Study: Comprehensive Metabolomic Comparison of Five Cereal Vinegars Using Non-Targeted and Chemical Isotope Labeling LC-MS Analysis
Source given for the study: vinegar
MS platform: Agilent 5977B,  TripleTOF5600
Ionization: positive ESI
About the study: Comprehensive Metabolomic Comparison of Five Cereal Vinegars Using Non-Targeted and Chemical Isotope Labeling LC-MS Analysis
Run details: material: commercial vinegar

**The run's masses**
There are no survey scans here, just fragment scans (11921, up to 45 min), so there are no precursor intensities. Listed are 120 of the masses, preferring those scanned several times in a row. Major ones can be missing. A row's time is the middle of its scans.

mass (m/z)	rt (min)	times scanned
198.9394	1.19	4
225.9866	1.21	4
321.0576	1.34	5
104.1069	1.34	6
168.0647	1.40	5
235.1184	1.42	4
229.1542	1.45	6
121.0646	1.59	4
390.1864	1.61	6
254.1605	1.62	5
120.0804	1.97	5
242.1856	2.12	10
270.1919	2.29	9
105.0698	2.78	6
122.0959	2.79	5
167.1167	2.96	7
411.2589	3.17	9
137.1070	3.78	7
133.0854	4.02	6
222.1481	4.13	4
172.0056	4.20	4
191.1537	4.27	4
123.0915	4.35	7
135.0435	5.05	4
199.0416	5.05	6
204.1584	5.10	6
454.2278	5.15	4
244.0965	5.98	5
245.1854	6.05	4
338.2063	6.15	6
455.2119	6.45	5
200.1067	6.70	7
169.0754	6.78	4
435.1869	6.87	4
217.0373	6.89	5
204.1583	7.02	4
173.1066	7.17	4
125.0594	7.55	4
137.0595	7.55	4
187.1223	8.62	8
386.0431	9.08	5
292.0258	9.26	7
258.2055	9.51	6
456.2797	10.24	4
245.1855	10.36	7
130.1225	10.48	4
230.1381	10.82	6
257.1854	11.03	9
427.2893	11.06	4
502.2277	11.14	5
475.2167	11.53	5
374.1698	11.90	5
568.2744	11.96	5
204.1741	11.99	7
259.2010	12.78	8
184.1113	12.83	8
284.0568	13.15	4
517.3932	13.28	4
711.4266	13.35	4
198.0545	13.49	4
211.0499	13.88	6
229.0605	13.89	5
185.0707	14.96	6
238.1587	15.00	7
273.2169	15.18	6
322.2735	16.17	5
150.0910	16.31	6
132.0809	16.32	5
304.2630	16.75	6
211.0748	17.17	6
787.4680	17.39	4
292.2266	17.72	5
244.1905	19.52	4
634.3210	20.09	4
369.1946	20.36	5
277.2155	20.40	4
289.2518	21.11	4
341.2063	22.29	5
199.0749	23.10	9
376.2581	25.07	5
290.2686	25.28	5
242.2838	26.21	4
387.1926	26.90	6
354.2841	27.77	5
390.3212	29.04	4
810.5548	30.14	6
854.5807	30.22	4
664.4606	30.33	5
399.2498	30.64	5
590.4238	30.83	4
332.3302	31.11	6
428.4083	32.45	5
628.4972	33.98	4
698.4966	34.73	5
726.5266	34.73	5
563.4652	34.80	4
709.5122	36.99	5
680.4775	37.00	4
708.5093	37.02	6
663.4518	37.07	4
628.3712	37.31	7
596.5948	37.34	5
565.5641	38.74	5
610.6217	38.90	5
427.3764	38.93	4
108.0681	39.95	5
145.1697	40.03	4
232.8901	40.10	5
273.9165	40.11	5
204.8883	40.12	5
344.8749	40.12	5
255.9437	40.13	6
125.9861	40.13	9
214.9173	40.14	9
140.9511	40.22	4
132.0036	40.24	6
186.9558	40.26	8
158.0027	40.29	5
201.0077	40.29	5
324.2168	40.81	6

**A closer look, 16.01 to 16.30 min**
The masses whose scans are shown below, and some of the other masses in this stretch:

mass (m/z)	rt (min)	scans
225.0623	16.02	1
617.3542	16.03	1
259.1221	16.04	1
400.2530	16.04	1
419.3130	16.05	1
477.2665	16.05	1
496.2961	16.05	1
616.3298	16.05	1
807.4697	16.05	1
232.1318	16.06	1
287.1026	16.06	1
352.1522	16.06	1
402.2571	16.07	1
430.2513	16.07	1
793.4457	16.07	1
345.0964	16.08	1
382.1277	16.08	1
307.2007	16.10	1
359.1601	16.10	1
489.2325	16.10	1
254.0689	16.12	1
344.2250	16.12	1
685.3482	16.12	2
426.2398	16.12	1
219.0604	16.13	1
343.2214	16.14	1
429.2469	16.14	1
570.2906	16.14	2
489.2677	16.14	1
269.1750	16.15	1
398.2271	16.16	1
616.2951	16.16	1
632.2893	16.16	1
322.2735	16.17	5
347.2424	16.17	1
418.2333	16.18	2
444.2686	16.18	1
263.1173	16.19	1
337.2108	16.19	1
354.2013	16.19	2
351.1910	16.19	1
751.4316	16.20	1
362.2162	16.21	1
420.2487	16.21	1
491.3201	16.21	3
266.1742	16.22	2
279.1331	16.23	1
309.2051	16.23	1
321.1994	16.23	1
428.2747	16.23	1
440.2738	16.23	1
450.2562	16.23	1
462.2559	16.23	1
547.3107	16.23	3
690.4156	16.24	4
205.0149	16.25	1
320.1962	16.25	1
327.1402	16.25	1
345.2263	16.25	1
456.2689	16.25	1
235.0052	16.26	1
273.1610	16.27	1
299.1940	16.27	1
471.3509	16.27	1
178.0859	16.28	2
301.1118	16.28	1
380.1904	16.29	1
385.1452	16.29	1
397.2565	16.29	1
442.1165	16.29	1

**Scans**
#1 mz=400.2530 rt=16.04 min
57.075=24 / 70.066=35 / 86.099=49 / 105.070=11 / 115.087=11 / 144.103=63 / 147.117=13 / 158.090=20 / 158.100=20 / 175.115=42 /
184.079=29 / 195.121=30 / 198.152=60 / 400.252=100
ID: By mass alone: 147.117 C11H15+, 115.087 C5H11N2O+, 105.070 C8H9+, 70.066 C4H8N+. Often a marker: 70.066 (proline immonium); isomers are possible.

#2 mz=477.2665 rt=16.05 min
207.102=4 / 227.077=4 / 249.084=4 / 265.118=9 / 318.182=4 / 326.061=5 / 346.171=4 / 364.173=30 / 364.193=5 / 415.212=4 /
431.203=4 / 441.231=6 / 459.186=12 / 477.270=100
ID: C22H38N4NaO6+; most likely C22H38N4O6 as [M+Na]+. No structure assigned. This ion alone may not settle the call. (p = 0.77).
Annotated peaks:
  477.270 precursor
  265.118 C13H17N2O4+
  227.077 C8H11N4O4+
  207.102 C12H15O3+

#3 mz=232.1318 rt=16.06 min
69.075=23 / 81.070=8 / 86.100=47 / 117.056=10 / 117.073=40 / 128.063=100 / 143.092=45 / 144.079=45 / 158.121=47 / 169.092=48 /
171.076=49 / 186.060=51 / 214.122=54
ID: Mass differences fit H2O to 214.122. By mass alone: 117.056 C5H9O3+, 81.070 C6H9+.

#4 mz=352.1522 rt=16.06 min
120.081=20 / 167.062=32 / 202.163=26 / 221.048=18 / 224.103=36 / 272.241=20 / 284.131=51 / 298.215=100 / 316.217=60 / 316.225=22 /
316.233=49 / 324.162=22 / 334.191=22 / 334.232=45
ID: Ion formula C19H23NNaO4+; adduct and structure open. This ion alone may not settle the call.

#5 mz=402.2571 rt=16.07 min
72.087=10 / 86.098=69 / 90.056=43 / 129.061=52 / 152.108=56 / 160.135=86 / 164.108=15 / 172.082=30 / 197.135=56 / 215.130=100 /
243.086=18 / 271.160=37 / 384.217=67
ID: By mass alone: 164.108 C10H14NO+, 152.108 C9H14NO+, 90.056 C3H8NO2+.

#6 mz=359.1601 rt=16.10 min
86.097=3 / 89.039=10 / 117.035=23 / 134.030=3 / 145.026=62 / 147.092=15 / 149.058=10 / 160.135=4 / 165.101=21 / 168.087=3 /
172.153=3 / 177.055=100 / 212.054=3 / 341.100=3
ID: By mass alone: 147.092 C9H11N2+, 89.039 C7H5+.

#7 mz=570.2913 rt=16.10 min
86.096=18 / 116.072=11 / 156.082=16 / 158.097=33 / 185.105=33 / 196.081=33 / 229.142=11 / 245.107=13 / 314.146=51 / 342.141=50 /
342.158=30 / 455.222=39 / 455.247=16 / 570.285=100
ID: By mass alone: 158.097 C11H12N+, 156.082 C11H10N+, 116.072 C5H10NO2+, 86.096 C5H12N+. Often a marker: 86.096 (leucine or isoleucine immonium); isomers are possible.

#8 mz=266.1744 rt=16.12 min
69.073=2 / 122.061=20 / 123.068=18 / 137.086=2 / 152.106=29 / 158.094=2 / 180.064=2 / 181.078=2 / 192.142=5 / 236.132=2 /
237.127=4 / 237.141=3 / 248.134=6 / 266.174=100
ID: Ranked ion formulas (unconfirmed): C15H24NO3+ 0.60. The first would be C15H23NO3 as [M+H]+. If C15H24NO3+: peaks explained: 152.106 C9H14NO+, 122.061 C7H8NO+.

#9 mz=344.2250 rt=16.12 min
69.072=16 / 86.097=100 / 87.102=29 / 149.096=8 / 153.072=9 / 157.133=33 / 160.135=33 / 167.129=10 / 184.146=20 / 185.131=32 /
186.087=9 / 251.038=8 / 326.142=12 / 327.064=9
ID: By mass alone: 86.097 C5H12N+. Often a marker: 86.097 (leucine or isoleucine immonium); isomers are possible.

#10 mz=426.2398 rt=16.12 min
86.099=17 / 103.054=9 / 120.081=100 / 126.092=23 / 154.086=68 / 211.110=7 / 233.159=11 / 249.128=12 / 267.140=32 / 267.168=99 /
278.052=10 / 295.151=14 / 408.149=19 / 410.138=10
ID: By mass alone: 120.081 C8H10N+, 103.054 C8H7+. Often a marker: 120.081 (phenylalanine immonium); isomers are possible.

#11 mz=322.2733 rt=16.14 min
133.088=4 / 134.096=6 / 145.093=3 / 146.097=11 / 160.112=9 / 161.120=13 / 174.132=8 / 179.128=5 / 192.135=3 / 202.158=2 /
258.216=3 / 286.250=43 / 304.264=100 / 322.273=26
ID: Mass differences fit H2O to 304.264.

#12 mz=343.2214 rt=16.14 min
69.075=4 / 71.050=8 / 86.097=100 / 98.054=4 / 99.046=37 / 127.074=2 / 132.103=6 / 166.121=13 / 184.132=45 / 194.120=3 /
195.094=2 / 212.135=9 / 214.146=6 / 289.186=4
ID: C17H31N2O5+; most likely C17H30N2O5 as [M+H]+. No structure assigned. This ion alone may not settle the call. (p = 0.74).
Annotated peaks:
  184.132 C10H18NO2+ loss of C7H13NO3
  132.103 C6H14NO2+
  86.097 C5H12N+

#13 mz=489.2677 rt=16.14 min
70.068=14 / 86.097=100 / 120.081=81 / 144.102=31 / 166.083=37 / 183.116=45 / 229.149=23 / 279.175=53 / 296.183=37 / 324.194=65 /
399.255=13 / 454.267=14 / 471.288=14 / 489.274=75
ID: By mass alone: 144.102 C7H14NO2+, 120.081 C8H10N+, 86.097 C5H12N+. Often a marker: 120.081 (phenylalanine immonium), 86.097 (leucine or isoleucine immonium); isomers are possible.

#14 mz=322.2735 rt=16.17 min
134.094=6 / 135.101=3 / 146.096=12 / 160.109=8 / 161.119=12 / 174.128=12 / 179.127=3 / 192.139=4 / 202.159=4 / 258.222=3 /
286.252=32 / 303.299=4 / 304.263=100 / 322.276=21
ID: C20H36NO2+; most likely C20H35NO2 as [M+H]+. No structure assigned. (p = 0.98).
Annotated peaks:
  322.276 precursor
  304.263 C20H34NO+ loss of H2O
  286.252 C20H32N+ loss of 2 H2O
  192.139 C12H18NO+ loss of C8H18O
  174.128 C12H16N+
  161.119 C11H15N+•
  146.096 C10H12N+

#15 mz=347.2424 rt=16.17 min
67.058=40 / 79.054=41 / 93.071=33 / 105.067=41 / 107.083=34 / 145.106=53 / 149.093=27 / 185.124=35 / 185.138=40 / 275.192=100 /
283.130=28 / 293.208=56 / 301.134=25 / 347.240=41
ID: By mass alone: 93.071 C7H9+, 79.054 C6H7+.

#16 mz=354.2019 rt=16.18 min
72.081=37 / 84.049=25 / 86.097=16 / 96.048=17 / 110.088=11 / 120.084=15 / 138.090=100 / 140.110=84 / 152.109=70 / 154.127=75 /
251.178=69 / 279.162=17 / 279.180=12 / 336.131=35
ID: Ion formula probably C17H28N3O5+. The call may need more than this one scan.

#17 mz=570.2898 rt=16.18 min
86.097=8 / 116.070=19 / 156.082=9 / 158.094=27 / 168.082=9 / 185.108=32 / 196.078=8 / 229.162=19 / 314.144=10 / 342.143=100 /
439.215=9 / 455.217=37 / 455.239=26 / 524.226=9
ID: C29H40N5O7+; most likely C29H39N5O7 as [M+H]+. No structure assigned. A better scan would help confirm this. (p = 0.90).
Annotated peaks:
  455.217 C25H31N2O6+ loss of C4H9N3O
  439.215 C27H27N4O2+
  185.108 C12H13N2+
  116.070 C5H10NO2+
  86.097 C5H12N+

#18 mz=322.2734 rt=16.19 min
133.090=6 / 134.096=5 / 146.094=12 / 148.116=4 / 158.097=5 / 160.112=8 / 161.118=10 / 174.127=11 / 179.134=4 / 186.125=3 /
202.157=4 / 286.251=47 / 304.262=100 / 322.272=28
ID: By mass alone: 134.096 C9H12N+.

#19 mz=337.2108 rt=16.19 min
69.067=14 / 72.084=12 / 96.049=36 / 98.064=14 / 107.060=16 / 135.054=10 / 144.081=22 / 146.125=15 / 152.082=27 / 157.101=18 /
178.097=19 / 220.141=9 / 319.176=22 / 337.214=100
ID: By mass alone: 157.101 C12H13+, 144.081 C10H10N+, 107.060 C6H7N2+.

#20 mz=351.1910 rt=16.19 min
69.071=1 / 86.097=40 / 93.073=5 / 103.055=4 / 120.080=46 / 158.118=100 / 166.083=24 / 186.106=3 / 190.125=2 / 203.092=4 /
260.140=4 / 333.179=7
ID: C18H27N2O5+; most likely C18H26N2O5 as [M+H]+. No structure assigned. (p = 0.99).
Ranked candidates for C18H26N2O5 [M+H]+:
  CCC(C)C(NC(=O)C(C)O)C(=O)NC(Cc1ccccc1)C(=O)O (in silico): 0.15
  CC(C)CC(NC(=O)C(C)O)C(=O)NC(Cc1ccccc1)C(=O)O (in silico): 0.03
  not listed: 0.82
Annotated peaks:
  333.179 C18H25N2O4+ loss of H2O
  158.118 C8H16NO2+ loss of C10H11NO3
  120.080 C8H10N+
  86.097 C5H12N+

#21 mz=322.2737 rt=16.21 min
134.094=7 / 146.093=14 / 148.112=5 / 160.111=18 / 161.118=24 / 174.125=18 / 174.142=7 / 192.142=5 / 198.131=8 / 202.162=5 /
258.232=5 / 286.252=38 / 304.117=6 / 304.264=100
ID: Ranked ion formulas (unconfirmed): C20H36NO2+ 0.93. The first would be C20H35NO2 as [M+H]+. If C20H36NO2+: fragments: 304.264 C20H34NO+, 286.252 C20H32N+, 160.111 C11H14N+, 148.112 C10H14N+. Mass differences fit H2O to 304.264.

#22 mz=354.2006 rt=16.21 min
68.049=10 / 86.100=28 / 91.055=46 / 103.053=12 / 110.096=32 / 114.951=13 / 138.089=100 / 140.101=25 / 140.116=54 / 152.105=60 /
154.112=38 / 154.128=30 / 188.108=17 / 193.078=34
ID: By mass alone: 110.096 C7H12N+, 91.055 C7H7+, 68.049 C4H6N+. Often a marker: 91.055 (benzyl or tropylium); isomers are possible.

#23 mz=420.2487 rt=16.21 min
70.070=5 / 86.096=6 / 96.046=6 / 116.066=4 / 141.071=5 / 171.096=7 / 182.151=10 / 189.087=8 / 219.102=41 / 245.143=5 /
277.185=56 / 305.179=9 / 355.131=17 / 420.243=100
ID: By mass alone: 141.071 C11H9+, 86.096 C5H12N+.

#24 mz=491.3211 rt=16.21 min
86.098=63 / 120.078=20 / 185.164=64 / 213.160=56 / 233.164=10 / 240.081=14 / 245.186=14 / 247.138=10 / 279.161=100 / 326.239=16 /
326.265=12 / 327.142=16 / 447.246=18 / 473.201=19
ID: Ion formula probably C26H43N4O5+. (p = 0.68).
Annotated peaks:
  279.161 C16H23O4+
  245.186 C12H25N2O3+
  240.081 C18H10N+
  233.164 C14H21N2O+
  213.160 C11H21N2O2+
  185.164 C10H21N2O+
  120.078 C3H10N3O2+
  86.098 C5H12N+

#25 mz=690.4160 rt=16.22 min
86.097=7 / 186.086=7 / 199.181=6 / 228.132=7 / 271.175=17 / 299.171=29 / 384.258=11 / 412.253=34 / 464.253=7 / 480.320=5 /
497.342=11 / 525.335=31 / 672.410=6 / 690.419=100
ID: C34H56N7O8+; most likely C34H55N7O8 as [M+H]+. No structure assigned. (p = 0.82).
Annotated peaks:
  690.419 precursor
  672.410 C34H54N7O7+ loss of H2O
  464.253 C22H34N5O6+
  412.253 C14H34N7O7+
  228.132 C8H16N6O2+•
  199.181 C11H23N2O+
  86.097 C5H12N+

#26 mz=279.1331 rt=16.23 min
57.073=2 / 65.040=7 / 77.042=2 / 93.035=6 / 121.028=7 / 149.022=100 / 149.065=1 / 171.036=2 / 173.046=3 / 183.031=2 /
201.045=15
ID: Ion formula probably C14H19N2O4+. (p = 0.61).
Annotated peaks:
  149.022 C8H5O3+ loss of C6H14N2O
  121.028 C7H5O2+ loss of C7H14N2O2
  93.035 C6H5O+ loss of C8H14N2O3

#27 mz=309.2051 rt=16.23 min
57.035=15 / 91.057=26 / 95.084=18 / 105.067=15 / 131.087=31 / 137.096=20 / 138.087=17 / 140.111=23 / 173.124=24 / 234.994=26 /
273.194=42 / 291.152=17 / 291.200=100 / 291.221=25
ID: Ion formula probably C18H29O4+. Much of the strong signal is not assigned to this ion.

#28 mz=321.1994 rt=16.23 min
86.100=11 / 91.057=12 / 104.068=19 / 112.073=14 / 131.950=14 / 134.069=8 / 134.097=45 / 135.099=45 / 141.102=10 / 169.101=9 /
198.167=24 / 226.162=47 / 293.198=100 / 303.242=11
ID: Ion formula probably C17H26N3O3+. What was isolated is the M+1 isotope of that ion.

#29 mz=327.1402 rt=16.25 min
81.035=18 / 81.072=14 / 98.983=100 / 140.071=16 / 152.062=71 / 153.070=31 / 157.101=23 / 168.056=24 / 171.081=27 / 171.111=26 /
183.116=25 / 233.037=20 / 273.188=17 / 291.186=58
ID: By mass alone: 157.101 C12H13+.

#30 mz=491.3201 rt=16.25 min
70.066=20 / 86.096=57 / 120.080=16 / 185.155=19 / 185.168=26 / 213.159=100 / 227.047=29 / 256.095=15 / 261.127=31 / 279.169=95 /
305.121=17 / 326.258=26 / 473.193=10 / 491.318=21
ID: Ion formula probably C26H43N4O5+. (p = 0.60).
Annotated peaks:
  491.318 precursor
  326.258 C21H32N3+ loss of C5H11NO5
  279.169 C15H23N2O3+
  261.127 C19H17O+
  256.095 C13H12N4O2+•
  213.159 C11H21N2O2+
  86.096 C5H12N+
  70.066 C4H8N+

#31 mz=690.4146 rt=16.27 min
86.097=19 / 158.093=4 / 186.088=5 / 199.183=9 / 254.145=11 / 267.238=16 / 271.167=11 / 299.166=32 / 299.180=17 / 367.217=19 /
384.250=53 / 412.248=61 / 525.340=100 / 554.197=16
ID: C34H56N7O8+; most likely C34H55N7O8 as [M+H]+. No structure assigned. A better scan would help confirm this. (p = 0.80).
Annotated peaks:
  254.145 C7H20N5O5+
  186.088 C7H12N3O3+
  158.093 C6H12N3O2+
  86.097 C5H12N+

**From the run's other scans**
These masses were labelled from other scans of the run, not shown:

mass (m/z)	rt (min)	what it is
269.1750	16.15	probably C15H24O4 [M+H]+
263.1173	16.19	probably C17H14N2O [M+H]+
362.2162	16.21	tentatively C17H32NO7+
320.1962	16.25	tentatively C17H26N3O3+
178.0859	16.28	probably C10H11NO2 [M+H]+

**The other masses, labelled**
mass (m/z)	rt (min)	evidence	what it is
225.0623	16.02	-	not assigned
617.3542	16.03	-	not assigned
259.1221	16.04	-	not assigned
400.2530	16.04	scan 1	not assigned
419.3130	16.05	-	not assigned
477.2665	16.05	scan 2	probably C22H38N4O6 [M+Na]+
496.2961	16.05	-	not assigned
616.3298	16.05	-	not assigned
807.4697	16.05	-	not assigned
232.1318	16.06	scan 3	not assigned
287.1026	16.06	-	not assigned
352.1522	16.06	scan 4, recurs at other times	probably C19H23NNaO4+ (perhaps background, or a peak's tail)
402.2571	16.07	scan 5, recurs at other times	not assigned (perhaps background, or a peak's tail)
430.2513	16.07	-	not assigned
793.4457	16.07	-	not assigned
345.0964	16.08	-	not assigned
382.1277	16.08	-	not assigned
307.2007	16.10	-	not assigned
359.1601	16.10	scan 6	not assigned
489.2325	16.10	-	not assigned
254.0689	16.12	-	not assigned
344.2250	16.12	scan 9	not assigned
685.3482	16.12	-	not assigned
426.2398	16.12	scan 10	not assigned
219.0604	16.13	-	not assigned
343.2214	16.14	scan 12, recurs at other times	probably C17H30N2O5 [M+H]+ (perhaps background, or a peak's tail)
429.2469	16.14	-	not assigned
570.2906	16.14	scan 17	probably C29H39N5O7 [M+H]+
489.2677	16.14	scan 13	not assigned
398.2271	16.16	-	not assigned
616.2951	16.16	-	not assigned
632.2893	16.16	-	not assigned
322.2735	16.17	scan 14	probably C20H35NO2 [M+H]+
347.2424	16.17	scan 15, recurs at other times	not assigned (perhaps background, or a peak's tail)
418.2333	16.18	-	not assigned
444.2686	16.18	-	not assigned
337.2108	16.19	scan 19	not assigned
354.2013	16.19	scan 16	tentatively C17H28N3O5+
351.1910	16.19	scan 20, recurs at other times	probably C18H26N2O5 [M+H]+ (perhaps background, or a peak's tail)
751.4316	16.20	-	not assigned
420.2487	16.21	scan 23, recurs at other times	not assigned (perhaps background, or a peak's tail)
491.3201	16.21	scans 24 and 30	tentatively C26H43N4O5+
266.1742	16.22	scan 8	not assigned
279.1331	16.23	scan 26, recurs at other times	tentatively C14H19N2O4+ (perhaps background, or a peak's tail)
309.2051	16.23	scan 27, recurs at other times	tentatively C18H29O4+ (the spectrum may be mixed) (perhaps background, or a peak's tail)
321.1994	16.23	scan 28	perhaps an isotope peak of C17H26N3O3+
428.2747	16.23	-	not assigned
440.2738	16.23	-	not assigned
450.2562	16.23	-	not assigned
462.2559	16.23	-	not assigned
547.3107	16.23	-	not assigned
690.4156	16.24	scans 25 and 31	probably C34H55N7O8 [M+H]+
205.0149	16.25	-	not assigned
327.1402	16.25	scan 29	not assigned
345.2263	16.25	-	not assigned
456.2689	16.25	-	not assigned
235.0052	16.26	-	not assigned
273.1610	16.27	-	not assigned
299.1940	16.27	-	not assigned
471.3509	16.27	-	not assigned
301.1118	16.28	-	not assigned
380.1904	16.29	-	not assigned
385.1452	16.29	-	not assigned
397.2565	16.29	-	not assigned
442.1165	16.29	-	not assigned